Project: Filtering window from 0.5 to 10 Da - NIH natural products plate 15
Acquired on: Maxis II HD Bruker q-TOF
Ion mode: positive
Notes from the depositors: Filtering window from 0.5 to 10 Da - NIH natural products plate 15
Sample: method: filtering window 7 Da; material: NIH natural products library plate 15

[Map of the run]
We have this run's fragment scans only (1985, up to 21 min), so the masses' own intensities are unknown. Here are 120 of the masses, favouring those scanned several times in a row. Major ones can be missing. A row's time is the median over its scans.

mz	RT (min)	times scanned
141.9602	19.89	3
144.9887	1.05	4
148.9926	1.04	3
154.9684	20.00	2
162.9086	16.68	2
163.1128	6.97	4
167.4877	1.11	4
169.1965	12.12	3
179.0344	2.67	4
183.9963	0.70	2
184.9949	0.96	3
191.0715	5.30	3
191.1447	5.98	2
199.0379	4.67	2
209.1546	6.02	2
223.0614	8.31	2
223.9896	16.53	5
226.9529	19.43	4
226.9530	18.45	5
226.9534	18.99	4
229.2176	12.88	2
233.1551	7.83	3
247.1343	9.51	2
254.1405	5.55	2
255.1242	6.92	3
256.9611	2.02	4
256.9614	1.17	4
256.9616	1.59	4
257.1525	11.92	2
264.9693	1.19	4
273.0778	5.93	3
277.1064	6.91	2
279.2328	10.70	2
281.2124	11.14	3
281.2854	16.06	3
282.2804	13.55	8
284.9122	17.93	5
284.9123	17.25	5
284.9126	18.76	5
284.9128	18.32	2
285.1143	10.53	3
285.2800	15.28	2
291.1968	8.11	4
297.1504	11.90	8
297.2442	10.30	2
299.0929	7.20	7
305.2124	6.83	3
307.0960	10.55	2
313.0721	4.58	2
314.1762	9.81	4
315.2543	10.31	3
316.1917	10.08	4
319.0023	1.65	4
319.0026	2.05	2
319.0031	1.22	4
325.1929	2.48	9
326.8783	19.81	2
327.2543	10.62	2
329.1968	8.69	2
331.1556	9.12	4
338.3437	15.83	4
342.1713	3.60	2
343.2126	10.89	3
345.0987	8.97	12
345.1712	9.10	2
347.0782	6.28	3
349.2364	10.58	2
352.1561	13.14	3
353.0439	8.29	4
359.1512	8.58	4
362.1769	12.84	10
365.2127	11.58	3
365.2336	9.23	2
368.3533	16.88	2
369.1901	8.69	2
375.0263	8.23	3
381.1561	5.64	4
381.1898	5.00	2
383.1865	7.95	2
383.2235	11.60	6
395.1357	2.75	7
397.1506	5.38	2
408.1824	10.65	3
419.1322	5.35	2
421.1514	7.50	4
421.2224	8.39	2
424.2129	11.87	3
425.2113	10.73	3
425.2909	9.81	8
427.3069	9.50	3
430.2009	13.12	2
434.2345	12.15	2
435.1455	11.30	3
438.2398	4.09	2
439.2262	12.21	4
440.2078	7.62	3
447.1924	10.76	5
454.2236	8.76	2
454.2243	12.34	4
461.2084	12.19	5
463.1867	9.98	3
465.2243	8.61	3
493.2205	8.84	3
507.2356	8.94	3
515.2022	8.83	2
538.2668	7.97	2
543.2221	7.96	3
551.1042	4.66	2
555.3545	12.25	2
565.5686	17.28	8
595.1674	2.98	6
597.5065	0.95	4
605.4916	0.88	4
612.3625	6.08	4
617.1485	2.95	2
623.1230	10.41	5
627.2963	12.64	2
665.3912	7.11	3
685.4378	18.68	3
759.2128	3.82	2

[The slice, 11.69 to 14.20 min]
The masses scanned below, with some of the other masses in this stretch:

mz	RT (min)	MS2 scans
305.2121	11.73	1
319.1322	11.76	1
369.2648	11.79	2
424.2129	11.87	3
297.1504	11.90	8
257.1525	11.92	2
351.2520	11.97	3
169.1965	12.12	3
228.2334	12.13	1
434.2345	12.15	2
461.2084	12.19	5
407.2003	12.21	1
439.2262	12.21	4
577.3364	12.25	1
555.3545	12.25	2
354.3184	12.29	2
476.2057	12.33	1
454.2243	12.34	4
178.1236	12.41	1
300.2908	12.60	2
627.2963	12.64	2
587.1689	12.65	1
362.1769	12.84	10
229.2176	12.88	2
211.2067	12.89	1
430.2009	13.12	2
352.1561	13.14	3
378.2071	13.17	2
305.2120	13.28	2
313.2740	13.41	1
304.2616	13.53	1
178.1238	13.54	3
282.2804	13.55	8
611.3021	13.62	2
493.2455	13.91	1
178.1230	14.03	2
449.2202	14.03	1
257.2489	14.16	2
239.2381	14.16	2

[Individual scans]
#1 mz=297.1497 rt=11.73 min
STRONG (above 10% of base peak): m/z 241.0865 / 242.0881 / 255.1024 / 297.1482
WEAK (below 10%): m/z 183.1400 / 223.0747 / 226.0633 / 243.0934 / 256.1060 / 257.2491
Composition C19H21O3+; not identified further.
Fragment ions: 223.0747: C15H11O2+ | 241.0865: C15H13O3+ | 255.1024: C16H15O3+ | 297.1482: C19H21O3+ (precursor)

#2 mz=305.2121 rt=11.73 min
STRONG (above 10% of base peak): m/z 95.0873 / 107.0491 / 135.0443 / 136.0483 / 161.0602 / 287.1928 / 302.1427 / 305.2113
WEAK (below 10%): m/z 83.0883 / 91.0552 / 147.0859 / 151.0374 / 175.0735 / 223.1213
Composition C19H29O3+; not identified further.
Fragment ions: 91.0552: C7H7+ | 107.0491: C7H7O+ | 135.0443: C8H7O2+ | 161.0602: C10H9O2+ | 305.2113: C19H29O3+ (precursor)
Structure candidates for C19H28O3 [M+H]+, most likely first: 2-Dodecanone, 12-(1,3-benzodioxol-5-yl)-, CC(=O)CCCCCCCCCCc1ccc2c(c1)OCO2 (8%) | 9-(1,3-benzodioxol-5-yl)-6-ethyl-2-methylnon-6-en-2-ol, CCC(=CCCc1ccc2c(c1)OCO2)CCCC(C)(C)O (5%) | 5-(8-methoxy-4,8-dimethylnon-1-enyl)-1,3-benzodioxole, COC(C)(C)CCCC(C)CC=Cc1ccc2c(c1)OCO2 (3%) | none of these (84%)

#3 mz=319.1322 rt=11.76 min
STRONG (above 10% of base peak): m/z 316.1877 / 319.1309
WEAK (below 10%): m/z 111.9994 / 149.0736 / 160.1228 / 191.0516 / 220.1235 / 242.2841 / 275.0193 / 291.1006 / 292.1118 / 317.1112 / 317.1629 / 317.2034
Composition C19H20NaO3+; not identified further. This ion alone may not settle the call.

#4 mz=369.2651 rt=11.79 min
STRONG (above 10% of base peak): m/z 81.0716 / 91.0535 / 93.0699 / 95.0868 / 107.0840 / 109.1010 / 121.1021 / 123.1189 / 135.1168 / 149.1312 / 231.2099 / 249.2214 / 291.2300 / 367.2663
C21H37O5+; most likely C21H36O5 as [M+H]+. No structure assigned.
Fragment ions: 91.0535: C7H7+ | 93.0699: C7H9+ | 95.0868: C7H11+ | 109.1010: C8H13+ | 121.1021: C9H13+ | 135.1168: C10H15+ | 231.2099: C17H27+ | 249.2214: C17H29O+
Structure candidates for C21H36O5 [M+H]+, most likely first: 1,4r-diacetoxy-2r-hydroxy-n-heptadec-16-yne, C#CCCCCCCCCCCCC(CC(O)COC(C)=O)OC(C)=O (14%) | none of these (86%)

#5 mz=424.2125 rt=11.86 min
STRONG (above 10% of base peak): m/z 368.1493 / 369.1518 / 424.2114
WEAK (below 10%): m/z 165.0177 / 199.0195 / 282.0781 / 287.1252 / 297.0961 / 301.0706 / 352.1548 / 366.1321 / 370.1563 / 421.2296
C25H30NO5+; most likely C25H29NO5 as [M+H]+. No structure assigned.
Fragment ions: 368.1493: C21H22NO5+ | 424.2114: C25H30NO5+ (precursor)

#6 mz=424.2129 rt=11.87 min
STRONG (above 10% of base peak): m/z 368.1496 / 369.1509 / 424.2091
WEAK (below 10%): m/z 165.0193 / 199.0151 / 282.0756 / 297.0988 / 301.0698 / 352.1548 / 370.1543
C25H30NO5+; most likely C25H29NO5 as [M+H]+. No structure assigned.
Fragment ions: 282.0756: C16H12NO4+ | 368.1496: C21H22NO5+ | 424.2091: C25H30NO5+ (precursor)

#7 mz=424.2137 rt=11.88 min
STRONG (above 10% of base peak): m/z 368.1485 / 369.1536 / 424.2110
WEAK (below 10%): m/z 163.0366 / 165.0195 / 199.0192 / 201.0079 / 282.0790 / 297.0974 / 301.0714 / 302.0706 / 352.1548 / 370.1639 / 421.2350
C25H30NO5+; most likely C25H29NO5 as [M+H]+. No structure assigned.
Fragment ions: 165.0195: C8H5O4+ | 368.1485: C21H22NO5+ | 424.2110: C25H30NO5+ (precursor)

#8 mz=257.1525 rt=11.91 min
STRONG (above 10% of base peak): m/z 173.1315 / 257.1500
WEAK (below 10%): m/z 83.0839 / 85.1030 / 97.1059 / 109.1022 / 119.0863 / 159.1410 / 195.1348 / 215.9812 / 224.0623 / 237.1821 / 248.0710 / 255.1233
Tentative composition C15H22NaO2+.

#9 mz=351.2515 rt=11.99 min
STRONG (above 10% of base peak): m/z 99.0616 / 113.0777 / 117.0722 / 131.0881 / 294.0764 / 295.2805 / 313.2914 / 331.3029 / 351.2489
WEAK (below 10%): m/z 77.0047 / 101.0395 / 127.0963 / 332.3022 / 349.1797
Small ions: 101.0395 C8H5+.

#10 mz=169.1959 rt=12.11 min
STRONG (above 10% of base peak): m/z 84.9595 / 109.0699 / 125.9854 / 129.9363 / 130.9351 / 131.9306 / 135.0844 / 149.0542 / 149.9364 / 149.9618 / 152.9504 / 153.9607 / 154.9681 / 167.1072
Tentative composition C12H25+. Much of the strong signal is not assigned to this ion.

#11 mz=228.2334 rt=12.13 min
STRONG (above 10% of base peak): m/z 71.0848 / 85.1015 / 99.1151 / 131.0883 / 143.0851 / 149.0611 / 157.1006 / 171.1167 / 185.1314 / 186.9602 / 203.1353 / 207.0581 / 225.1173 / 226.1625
Tentative composition C14H30NO+. Much of the strong signal is not assigned to this ion.

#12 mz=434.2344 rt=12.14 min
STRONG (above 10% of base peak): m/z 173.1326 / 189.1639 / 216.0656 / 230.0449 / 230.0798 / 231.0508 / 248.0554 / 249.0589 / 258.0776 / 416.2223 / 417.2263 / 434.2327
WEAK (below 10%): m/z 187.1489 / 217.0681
C27H32NO4+; most likely C27H31NO4 as [M+H]+. No structure assigned.
Fragment ions: 173.1326: C13H17+ | 187.1489: C14H19+ | 189.1639: C14H21+ | 216.0656: C12H10NO3+ | 230.0449: C12H8NO4+ | 258.0776: C14H12NO4+ | 416.2223: C27H30NO3+ | 434.2327: C27H32NO4+ (precursor)
Structure candidates for C27H31NO4 [M+H]+, most likely first: Ilicicolin H, CC=CC1C(C(=O)c2c(O)ncc(-c3ccc(O)cc3)c2O)C=C(C)C2CCC(C)CC21 (50%) | CC1CCC2C(C=CC(C)C2(C)C=CC(=O)c2c(O)c(-c3ccc(O)cc3)c[nH]c2=O)C1 (8%) | none of these (42%)

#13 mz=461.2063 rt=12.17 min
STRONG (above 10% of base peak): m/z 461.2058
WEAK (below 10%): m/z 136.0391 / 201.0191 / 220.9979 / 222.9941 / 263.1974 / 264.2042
[M+Na]+ of C24H35ClO5; best candidate, uncertain: COC(C)(C)C(O)CCC(C)=CCCC(C)=CCc1c(O)c(Cl)c(C)c(C=O)c1O.
Fragment ions: 220.9979: C9H7ClNaO3+ | 263.1974: C15H28NaO2+ | 461.2058: C24H35ClNaO5+ (precursor)
Structure candidates for C24H35ClO5 [M+Na]+, most likely first: COC(C)(C)C(O)CCC(C)=CCCC(C)=CCc1c(O)c(Cl)c(C)c(C=O)c1O (61%) | CC(=CCc1c(O)c(Cl)c(C)c(C=O)c1O)CCC=C(C)CCCC(O)C(C)(C)O (in silico) (3%) | none of these (36%)

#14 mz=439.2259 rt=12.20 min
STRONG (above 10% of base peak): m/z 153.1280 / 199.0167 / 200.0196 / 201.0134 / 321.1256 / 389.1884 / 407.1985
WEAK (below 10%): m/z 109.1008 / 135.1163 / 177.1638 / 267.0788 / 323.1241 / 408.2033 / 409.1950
Elutes with scan 13, and together they fit one molecule, C24H35ClO5, as [M+Na]+ there and [M+H]+ here. Likely COC(C)(C)C(O)CCC(C)=CCCC(C)=CCc1c(O)c(Cl)c(C)c(C=O)c1O (C24H35ClO5, [M+H]+).
Fragment ions: 109.1008: C8H13+ | 135.1163: C10H15+ | 153.1280: C10H17O+ | 177.1638: C13H21+ | 199.0167: C9H8ClO3+ | 267.0788: C14H16ClO3+ | 321.1256: C18H22ClO3+ | 389.1884: C23H30ClO3+ | 407.1985: C23H32ClO4+
Structure candidates for C24H35ClO5 [M+H]+, most likely first: COC(C)(C)C(O)CCC(C)=CCCC(C)=CCc1c(O)c(Cl)c(C)c(C=O)c1O (78%) | none of these (22%)

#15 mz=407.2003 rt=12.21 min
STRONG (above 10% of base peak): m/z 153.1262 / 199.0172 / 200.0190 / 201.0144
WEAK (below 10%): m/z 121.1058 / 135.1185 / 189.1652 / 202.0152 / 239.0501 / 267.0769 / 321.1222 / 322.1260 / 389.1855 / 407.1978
[M+H]+ of C23H31ClO4; a weak lead is Ilicicolin C, CC(=CCc1c(O)c(Cl)c(C)c(C=O)c1O)CCC1(C)C(C)CCC(=O)C1C or something close to it. A better scan would help confirm this.
Structure candidates for C23H31ClO4 [M+H]+, most likely first: Ilicicolin C, CC(=CCc1c(O)c(Cl)c(C)c(C=O)c1O)CCC1(C)C(C)CCC(=O)C1C (22%) | C=C1CCC(O)C(C)(C)C1CCC(C)=CCc1c(O)c(Cl)c(C)c(C=O)c1O (11%) | LL-Z1272alpha epoxide, CC(=CCc1c(O)c(Cl)c(C)c(C=O)c1O)CCC=C(C)CCC1OC1(C)C (4%) | none of these (63%)

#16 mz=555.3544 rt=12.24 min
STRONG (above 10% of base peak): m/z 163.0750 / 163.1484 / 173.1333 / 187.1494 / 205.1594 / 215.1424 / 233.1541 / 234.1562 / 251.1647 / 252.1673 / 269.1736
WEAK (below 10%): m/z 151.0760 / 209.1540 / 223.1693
Small ions: 173.1333 C13H17+, 163.1484 C12H19+.

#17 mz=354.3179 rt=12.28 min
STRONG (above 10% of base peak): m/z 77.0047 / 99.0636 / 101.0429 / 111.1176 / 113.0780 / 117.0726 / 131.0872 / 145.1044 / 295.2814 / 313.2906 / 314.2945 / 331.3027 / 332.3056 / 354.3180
Small ions: 111.1176 C8H15+.

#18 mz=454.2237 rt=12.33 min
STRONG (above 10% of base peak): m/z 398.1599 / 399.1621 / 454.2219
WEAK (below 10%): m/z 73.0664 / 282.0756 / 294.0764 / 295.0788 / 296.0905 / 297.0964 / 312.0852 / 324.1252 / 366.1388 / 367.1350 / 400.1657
Tentative composition C26H32NO6+.
Fragment ions: 296.0905: C17H14NO4+ | 398.1599: C22H24NO6+ | 454.2219: C26H32NO6+ (precursor)

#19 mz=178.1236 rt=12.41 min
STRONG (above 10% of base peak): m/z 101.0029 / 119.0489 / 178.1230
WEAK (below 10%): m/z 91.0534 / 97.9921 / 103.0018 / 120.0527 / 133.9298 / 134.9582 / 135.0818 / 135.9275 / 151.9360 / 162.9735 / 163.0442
Tentative composition C11H16NO+. A better scan would help confirm this.

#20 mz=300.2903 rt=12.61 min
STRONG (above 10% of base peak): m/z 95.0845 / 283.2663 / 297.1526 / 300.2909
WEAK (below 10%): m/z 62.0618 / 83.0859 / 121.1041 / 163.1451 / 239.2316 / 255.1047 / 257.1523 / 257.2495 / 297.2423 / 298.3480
Composition C18H38NO2+; not identified further.

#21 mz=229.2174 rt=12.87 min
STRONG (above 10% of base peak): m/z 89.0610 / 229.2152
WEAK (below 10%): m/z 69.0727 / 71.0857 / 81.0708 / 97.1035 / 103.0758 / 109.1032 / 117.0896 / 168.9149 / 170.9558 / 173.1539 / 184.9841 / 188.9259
Composition C14H29O2+; not identified further.

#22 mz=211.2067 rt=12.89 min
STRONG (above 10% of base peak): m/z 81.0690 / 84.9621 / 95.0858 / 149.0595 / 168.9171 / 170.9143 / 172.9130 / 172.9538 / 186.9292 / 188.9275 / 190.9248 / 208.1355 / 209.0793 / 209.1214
Tentative composition C14H27O+. A better scan would help confirm this. Much of the strong signal is not assigned to this ion.

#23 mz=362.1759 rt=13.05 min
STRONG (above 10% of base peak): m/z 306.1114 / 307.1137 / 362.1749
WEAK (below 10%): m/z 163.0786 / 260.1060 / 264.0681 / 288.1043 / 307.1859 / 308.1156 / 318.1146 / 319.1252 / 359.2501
C23H24NO3+; most likely C23H23NO3 as [M+H]+. No structure assigned.
Fragment ions: 288.1043: C19H14NO2+ | 306.1114: C19H16NO3+ | 362.1749: C23H24NO3+ (precursor)
Structure candidates for C23H23NO3 [M+H]+, most likely first: severifoline, CC(C)=CCc1c2c(c3[nH]c4ccccc4c(=O)c3c1O)C=CC(C)(C)O2 (21%) | none of these (79%)

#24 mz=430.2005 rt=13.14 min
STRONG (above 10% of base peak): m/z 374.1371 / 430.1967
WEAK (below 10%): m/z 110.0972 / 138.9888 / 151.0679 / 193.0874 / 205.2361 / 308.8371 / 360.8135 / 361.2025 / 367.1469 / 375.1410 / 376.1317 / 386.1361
Precursor loses C4H8 to 374.1371. Small ions: 110.0972 C7H12N+.

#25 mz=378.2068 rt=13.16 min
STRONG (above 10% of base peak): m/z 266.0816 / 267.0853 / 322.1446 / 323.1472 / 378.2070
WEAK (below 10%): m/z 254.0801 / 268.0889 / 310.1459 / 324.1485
C24H28NO3+; most likely C24H27NO3 as [M+H]+. No structure assigned.
Fragment ions: 266.0816: C16H12NO3+ | 322.1446: C20H20NO3+ | 378.2070: C24H28NO3+ (precursor)

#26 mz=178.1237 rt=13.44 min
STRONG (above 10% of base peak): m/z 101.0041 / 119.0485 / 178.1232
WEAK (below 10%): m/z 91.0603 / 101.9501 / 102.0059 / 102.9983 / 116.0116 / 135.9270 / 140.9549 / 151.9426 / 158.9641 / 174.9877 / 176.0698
Tentative composition C11H16NO+.

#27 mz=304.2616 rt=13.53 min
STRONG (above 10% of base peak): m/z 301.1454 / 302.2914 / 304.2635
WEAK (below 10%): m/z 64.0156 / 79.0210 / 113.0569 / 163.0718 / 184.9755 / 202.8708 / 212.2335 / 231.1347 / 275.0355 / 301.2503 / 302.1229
Composition C18H35NNaO+; not identified further. This ion alone may not settle the call.

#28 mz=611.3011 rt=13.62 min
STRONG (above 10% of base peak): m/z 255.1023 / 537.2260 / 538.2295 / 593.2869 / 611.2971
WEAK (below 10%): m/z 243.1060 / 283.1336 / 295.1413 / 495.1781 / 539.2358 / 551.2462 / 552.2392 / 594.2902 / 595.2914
Formula candidates: C30H47N2O9S+, score 0.35.

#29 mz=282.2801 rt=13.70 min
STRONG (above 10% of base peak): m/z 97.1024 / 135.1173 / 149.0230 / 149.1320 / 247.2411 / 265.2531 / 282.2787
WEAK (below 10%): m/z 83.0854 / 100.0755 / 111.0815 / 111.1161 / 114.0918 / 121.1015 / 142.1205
A weak lead: FA 18:1 amide, C18H35NO, [M+H]+.
Fragment ions: 83.0854: C6H11+ | 97.1024: C7H13+ | 100.0755: C5H10NO+ | 111.0815: C7H11O+ | 111.1161: C8H15+ | 114.0918: C6H12NO+ | 121.1015: C9H13+ | 135.1173: C10H15+ | 149.1320: C11H17+ | 247.2411: C18H31+ | 265.2531: C18H33O+ | 282.2787: C18H36NO+ (precursor)

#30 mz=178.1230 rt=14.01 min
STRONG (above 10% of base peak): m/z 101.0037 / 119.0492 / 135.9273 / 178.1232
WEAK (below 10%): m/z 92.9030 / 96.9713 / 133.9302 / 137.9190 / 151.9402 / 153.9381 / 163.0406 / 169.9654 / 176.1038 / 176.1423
Tentative composition C11H16NO+. A better scan would help confirm this.

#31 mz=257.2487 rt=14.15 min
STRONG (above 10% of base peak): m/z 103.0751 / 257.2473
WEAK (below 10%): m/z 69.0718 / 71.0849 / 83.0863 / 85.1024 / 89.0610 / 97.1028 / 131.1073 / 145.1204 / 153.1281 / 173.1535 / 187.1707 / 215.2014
C16H33O2+; most likely C16H32O2 as [M+H]+. No structure assigned.

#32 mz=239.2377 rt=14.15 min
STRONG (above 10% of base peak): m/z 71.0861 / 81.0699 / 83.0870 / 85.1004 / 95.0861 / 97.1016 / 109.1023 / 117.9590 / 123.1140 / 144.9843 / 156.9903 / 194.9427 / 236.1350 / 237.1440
[M+H-H2O]+ of C16H32O2; a weak lead is Palmitic acid, CCCCCCCCCCCCCCCC(=O)O or something close to it.
Fragment ions: 71.0861: C5H11+ | 81.0699: C6H9+ | 85.1004: C6H13+ | 95.0861: C7H11+ | 97.1016: C7H13+ | 109.1023: C8H13+

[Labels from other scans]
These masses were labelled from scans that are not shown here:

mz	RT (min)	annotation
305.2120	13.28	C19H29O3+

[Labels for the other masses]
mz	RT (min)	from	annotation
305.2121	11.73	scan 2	C19H29O3+
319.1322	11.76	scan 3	probably C19H20NaO3+
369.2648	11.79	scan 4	probably C21H36O5 [M+H]+
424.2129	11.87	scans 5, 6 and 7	probably C25H29NO5 [M+H]+
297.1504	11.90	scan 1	C19H21O3+
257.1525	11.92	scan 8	tentatively C15H22NaO2+
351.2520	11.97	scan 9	not assigned
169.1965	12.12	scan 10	tentatively C12H25+ (the spectrum may be mixed)
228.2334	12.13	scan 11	tentatively C14H30NO+ (the spectrum may be mixed)
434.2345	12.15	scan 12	probably C27H31NO4 [M+H]+
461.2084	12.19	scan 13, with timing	probably [M+Na]+ of the molecule that gives 439.2262 (C24H35ClO5)
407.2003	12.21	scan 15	tentatively Ilicicolin C or an isomer, C23H31ClO4 [M+H]+
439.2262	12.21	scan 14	likely COC(C)(C)C(O)CCC(C)=CCCC(C)=CCc1c(O)c(Cl)c(C)c(C=O)c1O, C24H35ClO5 [M+H]+
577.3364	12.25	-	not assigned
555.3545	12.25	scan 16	not assigned
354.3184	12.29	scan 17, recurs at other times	not assigned (perhaps background, or a peak's tail)
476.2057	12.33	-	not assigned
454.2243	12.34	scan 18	tentatively C26H32NO6+
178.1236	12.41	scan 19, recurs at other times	tentatively C11H16NO+ (perhaps background, or a peak's tail)
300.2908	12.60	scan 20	probably C18H38NO2+
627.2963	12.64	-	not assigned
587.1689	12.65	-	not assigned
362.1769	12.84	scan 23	probably C23H23NO3 [M+H]+
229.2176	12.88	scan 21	probably C14H29O2+
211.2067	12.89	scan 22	tentatively C14H27O+ (the spectrum may be mixed)
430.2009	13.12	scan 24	not assigned
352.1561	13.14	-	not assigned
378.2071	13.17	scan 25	probably C24H27NO3 [M+H]+
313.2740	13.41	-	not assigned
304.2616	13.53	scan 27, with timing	probably [M+Na]+ of the molecule that gives 282.2804 (tentatively FA 18:1 amide), usually a lab contaminant
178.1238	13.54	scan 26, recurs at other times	tentatively C11H16NO+ (perhaps background, or a peak's tail)
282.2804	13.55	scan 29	tentatively FA 18:1 amide, C18H35NO [M+H]+, usually a lab contaminant
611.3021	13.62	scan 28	not assigned
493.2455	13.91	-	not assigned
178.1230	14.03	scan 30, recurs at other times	tentatively C11H16NO+ (perhaps background, or a peak's tail)
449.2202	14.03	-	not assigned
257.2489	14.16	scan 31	probably C16H32O2 [M+H]+
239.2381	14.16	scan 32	tentatively Palmitic acid or an isomer, C16H32O2 [M+H-H2O]+

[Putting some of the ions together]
- At 12.21 min, 2 masses probably come from one molecule, likely COC(C)(C)C(O)CCC(C)=CCCC(C)=CCc1c(O)c(Cl)c(C)c(C=O)c1O (C24H35ClO5): 439.2262 [M+H]+ and 461.2084 [M+Na]+.
- At 13.55 min, 2 masses probably come from one molecule, tentatively FA 18:1 amide (C18H35NO), usually a lab contaminant: 282.2804 [M+H]+ and 304.2616 [M+Na]+.